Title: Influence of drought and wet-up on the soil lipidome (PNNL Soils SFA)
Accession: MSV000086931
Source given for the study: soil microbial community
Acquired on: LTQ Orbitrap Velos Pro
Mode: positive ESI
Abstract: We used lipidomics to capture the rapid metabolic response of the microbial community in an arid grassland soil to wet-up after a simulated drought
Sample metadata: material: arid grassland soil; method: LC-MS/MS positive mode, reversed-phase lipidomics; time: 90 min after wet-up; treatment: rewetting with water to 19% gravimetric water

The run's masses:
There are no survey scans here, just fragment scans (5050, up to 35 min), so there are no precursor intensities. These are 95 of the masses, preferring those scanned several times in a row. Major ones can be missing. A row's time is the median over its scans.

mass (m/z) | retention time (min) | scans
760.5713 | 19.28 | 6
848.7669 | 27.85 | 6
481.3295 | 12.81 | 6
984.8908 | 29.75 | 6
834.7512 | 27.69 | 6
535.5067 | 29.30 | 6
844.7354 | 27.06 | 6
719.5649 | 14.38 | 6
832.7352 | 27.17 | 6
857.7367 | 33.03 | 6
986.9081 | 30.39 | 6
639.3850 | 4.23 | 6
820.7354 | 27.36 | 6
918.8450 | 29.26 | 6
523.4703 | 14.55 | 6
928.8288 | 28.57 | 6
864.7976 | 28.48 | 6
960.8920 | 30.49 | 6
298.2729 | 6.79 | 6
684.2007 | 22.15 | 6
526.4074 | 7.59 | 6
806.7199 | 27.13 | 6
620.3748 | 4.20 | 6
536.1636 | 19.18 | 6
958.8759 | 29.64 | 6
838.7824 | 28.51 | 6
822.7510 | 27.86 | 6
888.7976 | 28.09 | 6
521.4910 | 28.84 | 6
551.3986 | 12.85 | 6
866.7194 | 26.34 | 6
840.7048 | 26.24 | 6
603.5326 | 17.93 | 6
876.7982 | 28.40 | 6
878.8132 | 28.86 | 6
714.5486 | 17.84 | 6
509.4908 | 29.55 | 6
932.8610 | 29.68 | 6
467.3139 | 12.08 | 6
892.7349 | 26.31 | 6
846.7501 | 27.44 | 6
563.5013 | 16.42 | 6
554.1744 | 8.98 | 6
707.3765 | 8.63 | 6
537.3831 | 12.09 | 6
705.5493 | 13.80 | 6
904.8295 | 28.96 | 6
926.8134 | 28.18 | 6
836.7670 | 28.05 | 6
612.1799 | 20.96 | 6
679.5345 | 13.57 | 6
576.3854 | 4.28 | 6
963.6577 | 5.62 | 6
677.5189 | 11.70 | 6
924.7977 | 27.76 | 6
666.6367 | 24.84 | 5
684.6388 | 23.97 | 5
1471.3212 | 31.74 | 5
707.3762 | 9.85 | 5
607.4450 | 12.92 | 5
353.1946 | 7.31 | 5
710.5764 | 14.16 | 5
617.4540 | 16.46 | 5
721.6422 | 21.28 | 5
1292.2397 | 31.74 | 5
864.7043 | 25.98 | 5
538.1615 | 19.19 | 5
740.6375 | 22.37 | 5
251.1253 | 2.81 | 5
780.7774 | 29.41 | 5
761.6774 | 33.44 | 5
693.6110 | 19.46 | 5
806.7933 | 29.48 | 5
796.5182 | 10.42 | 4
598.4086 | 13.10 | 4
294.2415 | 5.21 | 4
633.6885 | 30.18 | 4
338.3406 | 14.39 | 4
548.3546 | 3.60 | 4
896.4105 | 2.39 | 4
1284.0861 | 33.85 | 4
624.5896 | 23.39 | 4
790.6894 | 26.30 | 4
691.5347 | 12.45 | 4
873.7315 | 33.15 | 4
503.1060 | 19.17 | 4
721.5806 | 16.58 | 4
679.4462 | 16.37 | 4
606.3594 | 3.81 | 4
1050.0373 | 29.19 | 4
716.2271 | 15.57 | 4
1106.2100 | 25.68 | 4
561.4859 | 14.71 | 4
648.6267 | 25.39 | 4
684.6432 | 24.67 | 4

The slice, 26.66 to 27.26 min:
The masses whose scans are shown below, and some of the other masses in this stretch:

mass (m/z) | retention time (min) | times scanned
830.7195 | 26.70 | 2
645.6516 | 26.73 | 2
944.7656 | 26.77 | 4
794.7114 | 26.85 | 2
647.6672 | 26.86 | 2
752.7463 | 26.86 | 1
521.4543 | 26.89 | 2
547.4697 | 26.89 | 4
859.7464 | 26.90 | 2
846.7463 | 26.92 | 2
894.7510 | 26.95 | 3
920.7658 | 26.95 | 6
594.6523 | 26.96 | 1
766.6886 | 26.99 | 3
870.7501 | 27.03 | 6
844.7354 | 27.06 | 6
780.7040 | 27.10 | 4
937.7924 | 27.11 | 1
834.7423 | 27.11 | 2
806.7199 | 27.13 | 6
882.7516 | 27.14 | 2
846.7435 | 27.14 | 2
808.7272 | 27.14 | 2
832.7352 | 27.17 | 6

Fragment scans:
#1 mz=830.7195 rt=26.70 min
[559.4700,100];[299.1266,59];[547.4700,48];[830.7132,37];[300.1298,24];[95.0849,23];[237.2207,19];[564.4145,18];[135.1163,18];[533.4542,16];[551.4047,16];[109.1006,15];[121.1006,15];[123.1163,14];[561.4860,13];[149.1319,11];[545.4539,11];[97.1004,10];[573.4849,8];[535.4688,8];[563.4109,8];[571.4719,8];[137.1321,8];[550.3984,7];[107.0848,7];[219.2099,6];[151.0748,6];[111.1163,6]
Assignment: Level 3: TG 49:4 | C52H92O6 | [M+NH4]+.
Assigned peaks:
- 95.0849: C7H11+
- 97.1004: C7H13+
- 107.0848: C8H11+
- 109.1006: C8H13+
- 111.1163: C8H15+
- 121.1006: C9H13+
- 123.1163: C9H15+
- 135.1163: C10H15+
- 137.1321: C10H17+
- 149.1319: C11H17+
- 151.0748: C9H11O2+
- 219.2099: C16H27+
- 237.2207: C16H29O+
- 299.1266: C18H19O4+
- 533.4542: C34H61O4+
- 535.4688: C34H63O4+
- 545.4539: C35H61O4+
- 547.4700: C35H63O4+
- 559.4700: C36H63O4+
- 561.4860: C36H65O4+
- 571.4719: C37H63O4+
- 573.4849: C37H65O4+
- 830.7132: precursor

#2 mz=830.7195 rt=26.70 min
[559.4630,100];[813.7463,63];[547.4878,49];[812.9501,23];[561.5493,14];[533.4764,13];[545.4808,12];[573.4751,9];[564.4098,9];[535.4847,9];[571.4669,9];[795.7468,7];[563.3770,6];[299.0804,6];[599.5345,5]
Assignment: Ion formula probably C52H96NO6+.

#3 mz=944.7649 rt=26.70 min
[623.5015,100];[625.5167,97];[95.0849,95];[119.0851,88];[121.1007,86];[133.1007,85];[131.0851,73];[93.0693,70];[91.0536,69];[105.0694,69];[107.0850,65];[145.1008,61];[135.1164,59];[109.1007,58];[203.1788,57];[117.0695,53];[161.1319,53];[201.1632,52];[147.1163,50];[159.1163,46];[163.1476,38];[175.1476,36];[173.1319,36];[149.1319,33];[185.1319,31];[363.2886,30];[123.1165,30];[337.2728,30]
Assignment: triacylglycerol; TG 58:10; C61H98O6; [M+NH4]+.
Assigned peaks:
- 91.0536: C7H7+
- 93.0693: C7H9+
- 95.0849: C7H11+
- 105.0694: C8H9+
- 107.0850: C8H11+
- 109.1007: C8H13+
- 117.0695: C9H9+
- 119.0851: C9H11+
- 121.1007: C9H13+
- 123.1165: C9H15+
- 131.0851: C10H11+
- 133.1007: C10H13+
- 135.1164: C10H15+
- 145.1008: C11H13+
- 147.1163: C11H15+
- 149.1319: C11H17+
- 159.1163: C12H15+
- 161.1319: C12H17+
- 163.1476: C12H19+
- 173.1319: C13H17+
- 175.1476: C13H19+
- 185.1319: C14H17+
- 201.1632: C15H21+
- 203.1788: C15H23+
- 337.2728: C21H37O3+
- 363.2886: C23H39O3+
- 623.5015: C41H67O4+
- 625.5167: C41H69O4+

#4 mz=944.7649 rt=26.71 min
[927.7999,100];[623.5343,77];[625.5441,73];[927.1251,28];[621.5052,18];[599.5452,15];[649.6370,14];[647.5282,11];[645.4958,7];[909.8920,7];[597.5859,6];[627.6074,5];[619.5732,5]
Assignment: Ion formula probably C61H102NO6+.

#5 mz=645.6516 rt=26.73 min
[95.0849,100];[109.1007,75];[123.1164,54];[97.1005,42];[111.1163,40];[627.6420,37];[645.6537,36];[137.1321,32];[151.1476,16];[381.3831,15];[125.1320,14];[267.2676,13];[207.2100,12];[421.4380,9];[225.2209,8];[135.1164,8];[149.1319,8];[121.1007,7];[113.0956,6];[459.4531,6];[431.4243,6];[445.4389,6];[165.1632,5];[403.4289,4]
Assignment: Composition C44H85O2+; not identified further. Confidence 0.99.
Assigned peaks:
- 95.0849: C7H11+
- 97.1005: C7H13+
- 109.1007: C8H13+
- 111.1163: C8H15+
- 113.0956: C7H13O+
- 121.1007: C9H13+
- 123.1164: C9H15+
- 125.1320: C9H17+
- 135.1164: C10H15+
- 137.1321: C10H17+
- 149.1319: C11H17+
- 151.1476: C11H19+
- 165.1632: C12H21+
- 207.2100: C15H27+
- 225.2209: C15H29O+
- 267.2676: C18H35O+
- 403.4289: C29H55+
- 421.4380: C29H57O+
- 431.4243: C30H55O+
- 445.4389: C31H57O+
- 459.4531: C32H59O+
- 627.6420: C44H83O+ (H2O lost)
- 645.6537: precursor

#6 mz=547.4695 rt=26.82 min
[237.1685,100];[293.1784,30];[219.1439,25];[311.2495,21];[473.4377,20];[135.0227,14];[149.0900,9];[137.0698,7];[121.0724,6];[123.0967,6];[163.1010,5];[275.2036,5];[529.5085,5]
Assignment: Composition C35H63O4+; not identified further. A better scan would help confirm this. Much of the strong signal is not assigned to this ion.

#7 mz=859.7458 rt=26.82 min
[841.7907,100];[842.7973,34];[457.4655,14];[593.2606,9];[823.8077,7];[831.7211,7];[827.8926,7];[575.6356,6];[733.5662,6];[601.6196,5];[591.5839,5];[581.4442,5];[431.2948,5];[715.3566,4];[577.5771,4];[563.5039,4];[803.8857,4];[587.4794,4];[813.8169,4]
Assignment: Ion formula probably C53H99N2O6+. This ion alone may not settle the call.

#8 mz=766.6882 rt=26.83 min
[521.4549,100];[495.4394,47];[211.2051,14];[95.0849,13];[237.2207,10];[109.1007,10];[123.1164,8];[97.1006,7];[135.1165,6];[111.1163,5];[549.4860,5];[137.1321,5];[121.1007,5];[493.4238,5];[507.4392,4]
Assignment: triacylglycerol; TG 44:1; C47H88O6; [M+NH4]+. Only the total of carbons and double bonds is known.
Assigned peaks:
- 95.0849: C7H11+
- 97.1006: C7H13+
- 109.1007: C8H13+
- 111.1163: C8H15+
- 121.1007: C9H13+
- 123.1164: C9H15+
- 135.1165: C10H15+
- 137.1321: C10H17+
- 211.2051: C14H27O+
- 237.2207: C16H29O+
- 493.4238: C31H57O4+
- 495.4394: C31H59O4+
- 507.4392: C32H59O4+
- 521.4549: C33H61O4+
- 549.4860: C35H65O4+

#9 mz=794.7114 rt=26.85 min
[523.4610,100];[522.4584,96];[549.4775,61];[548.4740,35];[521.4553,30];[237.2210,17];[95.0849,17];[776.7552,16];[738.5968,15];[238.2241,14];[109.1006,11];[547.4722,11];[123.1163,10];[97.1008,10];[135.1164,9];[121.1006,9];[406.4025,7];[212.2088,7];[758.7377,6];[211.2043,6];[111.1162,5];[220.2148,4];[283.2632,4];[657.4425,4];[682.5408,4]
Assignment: Composition C49H94NO6+; not identified further. What was isolated is the M+2 isotope of that ion.

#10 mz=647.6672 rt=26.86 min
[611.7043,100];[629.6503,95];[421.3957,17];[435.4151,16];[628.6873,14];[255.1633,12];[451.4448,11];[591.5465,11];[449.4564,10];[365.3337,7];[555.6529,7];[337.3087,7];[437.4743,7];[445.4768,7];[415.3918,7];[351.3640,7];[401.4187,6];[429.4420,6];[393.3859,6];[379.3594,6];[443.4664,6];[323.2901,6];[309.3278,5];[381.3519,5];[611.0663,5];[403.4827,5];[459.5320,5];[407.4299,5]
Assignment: Ion formula probably C44H87O2+.

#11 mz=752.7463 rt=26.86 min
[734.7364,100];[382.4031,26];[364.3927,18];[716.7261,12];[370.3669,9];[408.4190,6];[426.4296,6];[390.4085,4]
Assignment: Tentatively the lipid Cer 48:0;O3 (C48H97NO4, [M+H]+). Confidence 0.67.
Assigned peaks:
- 364.3927: C25H50N+
- 370.3669: C23H48NO2+
- 382.4031: C25H52NO+
- 390.4085: C27H52N+
- 408.4190: C27H54NO+
- 426.4296: C27H56NO2+
- 716.7261: C48H94NO2+ (2 H2O lost)
- 734.7364: C48H96NO3+ (H2O lost)

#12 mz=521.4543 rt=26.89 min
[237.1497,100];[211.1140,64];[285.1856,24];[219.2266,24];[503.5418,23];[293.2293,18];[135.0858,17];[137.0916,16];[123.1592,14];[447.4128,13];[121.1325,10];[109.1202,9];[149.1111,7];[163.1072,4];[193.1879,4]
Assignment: Composition C33H61O4+; not identified further. A better scan would help confirm this.

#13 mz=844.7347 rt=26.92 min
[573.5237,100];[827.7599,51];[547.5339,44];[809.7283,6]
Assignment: Ion formula probably C53H98NO6+.
Assigned peaks:
- 573.5237: C38H69O3+

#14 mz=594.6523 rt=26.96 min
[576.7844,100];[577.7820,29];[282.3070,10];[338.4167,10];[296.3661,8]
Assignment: Ion formula probably C40H84NO+. A better scan would help confirm this.

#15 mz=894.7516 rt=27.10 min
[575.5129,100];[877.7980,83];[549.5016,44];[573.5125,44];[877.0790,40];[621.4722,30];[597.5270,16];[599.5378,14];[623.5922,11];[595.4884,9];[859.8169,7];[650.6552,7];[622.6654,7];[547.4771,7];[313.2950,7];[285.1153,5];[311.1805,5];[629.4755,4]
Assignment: Composition C57H100NO6+; not identified further.

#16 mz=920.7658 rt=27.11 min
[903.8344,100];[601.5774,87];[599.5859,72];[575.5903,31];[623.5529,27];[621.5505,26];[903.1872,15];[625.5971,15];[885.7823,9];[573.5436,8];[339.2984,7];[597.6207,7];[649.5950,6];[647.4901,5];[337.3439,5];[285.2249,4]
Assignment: Ion formula probably C59H102NO6+.

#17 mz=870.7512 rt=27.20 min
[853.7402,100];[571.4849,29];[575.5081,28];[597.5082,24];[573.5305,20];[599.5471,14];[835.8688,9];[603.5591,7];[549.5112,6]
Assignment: Composition C55H100NO6+; not identified further.

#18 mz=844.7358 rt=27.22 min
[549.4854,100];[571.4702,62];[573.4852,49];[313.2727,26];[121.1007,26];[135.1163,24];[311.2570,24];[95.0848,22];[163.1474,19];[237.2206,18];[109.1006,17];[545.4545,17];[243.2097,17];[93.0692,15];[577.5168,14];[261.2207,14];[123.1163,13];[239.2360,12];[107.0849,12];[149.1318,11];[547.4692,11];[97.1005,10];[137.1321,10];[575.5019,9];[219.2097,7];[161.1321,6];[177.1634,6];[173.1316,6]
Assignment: [M+NH4]+ of TG 50:4, C53H94O6 (rule-based lipid annotation).
Assigned peaks:
- 93.0692: C7H9+
- 95.0848: C7H11+
- 97.1005: C7H13+
- 107.0849: C8H11+
- 109.1006: C8H13+
- 121.1007: C9H13+
- 123.1163: C9H15+
- 135.1163: C10H15+
- 137.1321: C10H17+
- 149.1318: C11H17+
- 161.1321: C12H17+
- 163.1474: C12H19+
- 173.1316: C13H17+
- 177.1634: C13H21+
- 219.2097: C16H27+
- 237.2206: C16H29O+
- 239.2360: C16H31O+
- 243.2097: C18H27+
- 261.2207: C18H29O+
- 311.2570: C19H35O3+
- 313.2727: C19H37O3+
- 545.4545: C35H61O4+
- 547.4692: C35H63O4+
- 549.4854: C35H65O4+
- 571.4702: C37H63O4+
- 573.4852: C37H65O4+
- 575.5019: C37H67O4+
- 577.5168: C37H69O4+

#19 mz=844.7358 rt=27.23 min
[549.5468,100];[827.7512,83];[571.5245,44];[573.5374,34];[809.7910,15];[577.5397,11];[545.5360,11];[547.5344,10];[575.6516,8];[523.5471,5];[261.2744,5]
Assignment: Ion formula probably C53H98NO6+.

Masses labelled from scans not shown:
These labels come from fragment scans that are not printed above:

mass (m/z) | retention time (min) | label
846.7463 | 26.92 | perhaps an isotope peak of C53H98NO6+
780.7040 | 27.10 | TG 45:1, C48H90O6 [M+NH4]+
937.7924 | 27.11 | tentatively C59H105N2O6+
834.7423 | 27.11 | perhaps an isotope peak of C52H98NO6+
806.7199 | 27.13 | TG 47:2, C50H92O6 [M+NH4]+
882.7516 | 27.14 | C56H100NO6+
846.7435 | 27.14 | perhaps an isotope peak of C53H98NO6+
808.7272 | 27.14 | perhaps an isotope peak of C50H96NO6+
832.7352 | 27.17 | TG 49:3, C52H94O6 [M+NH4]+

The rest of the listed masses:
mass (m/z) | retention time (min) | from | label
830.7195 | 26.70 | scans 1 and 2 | TG 49:4, C52H92O6 [M+NH4]+
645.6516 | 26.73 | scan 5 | C44H85O2+
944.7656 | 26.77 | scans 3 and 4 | TG 58:10, C61H98O6 [M+NH4]+
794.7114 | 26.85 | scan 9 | perhaps an isotope peak of C49H94NO6+
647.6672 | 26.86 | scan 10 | tentatively C44H87O2+
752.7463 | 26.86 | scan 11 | tentatively Cer 48:0;O3, C48H97NO4 [M+H]+
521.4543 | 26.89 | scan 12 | probably C33H61O4+
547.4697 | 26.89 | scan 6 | probably C35H63O4+ (the spectrum may be mixed)
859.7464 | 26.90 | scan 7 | tentatively C53H99N2O6+
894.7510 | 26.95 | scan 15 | probably C57H100NO6+
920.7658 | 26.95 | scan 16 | tentatively C59H102NO6+
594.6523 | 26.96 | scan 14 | tentatively C40H84NO+
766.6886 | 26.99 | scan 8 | TG 44:1, C47H88O6 [M+NH4]+
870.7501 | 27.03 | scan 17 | probably C55H100NO6+
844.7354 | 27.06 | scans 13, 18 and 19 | TG 50:4, C53H94O6 [M+NH4]+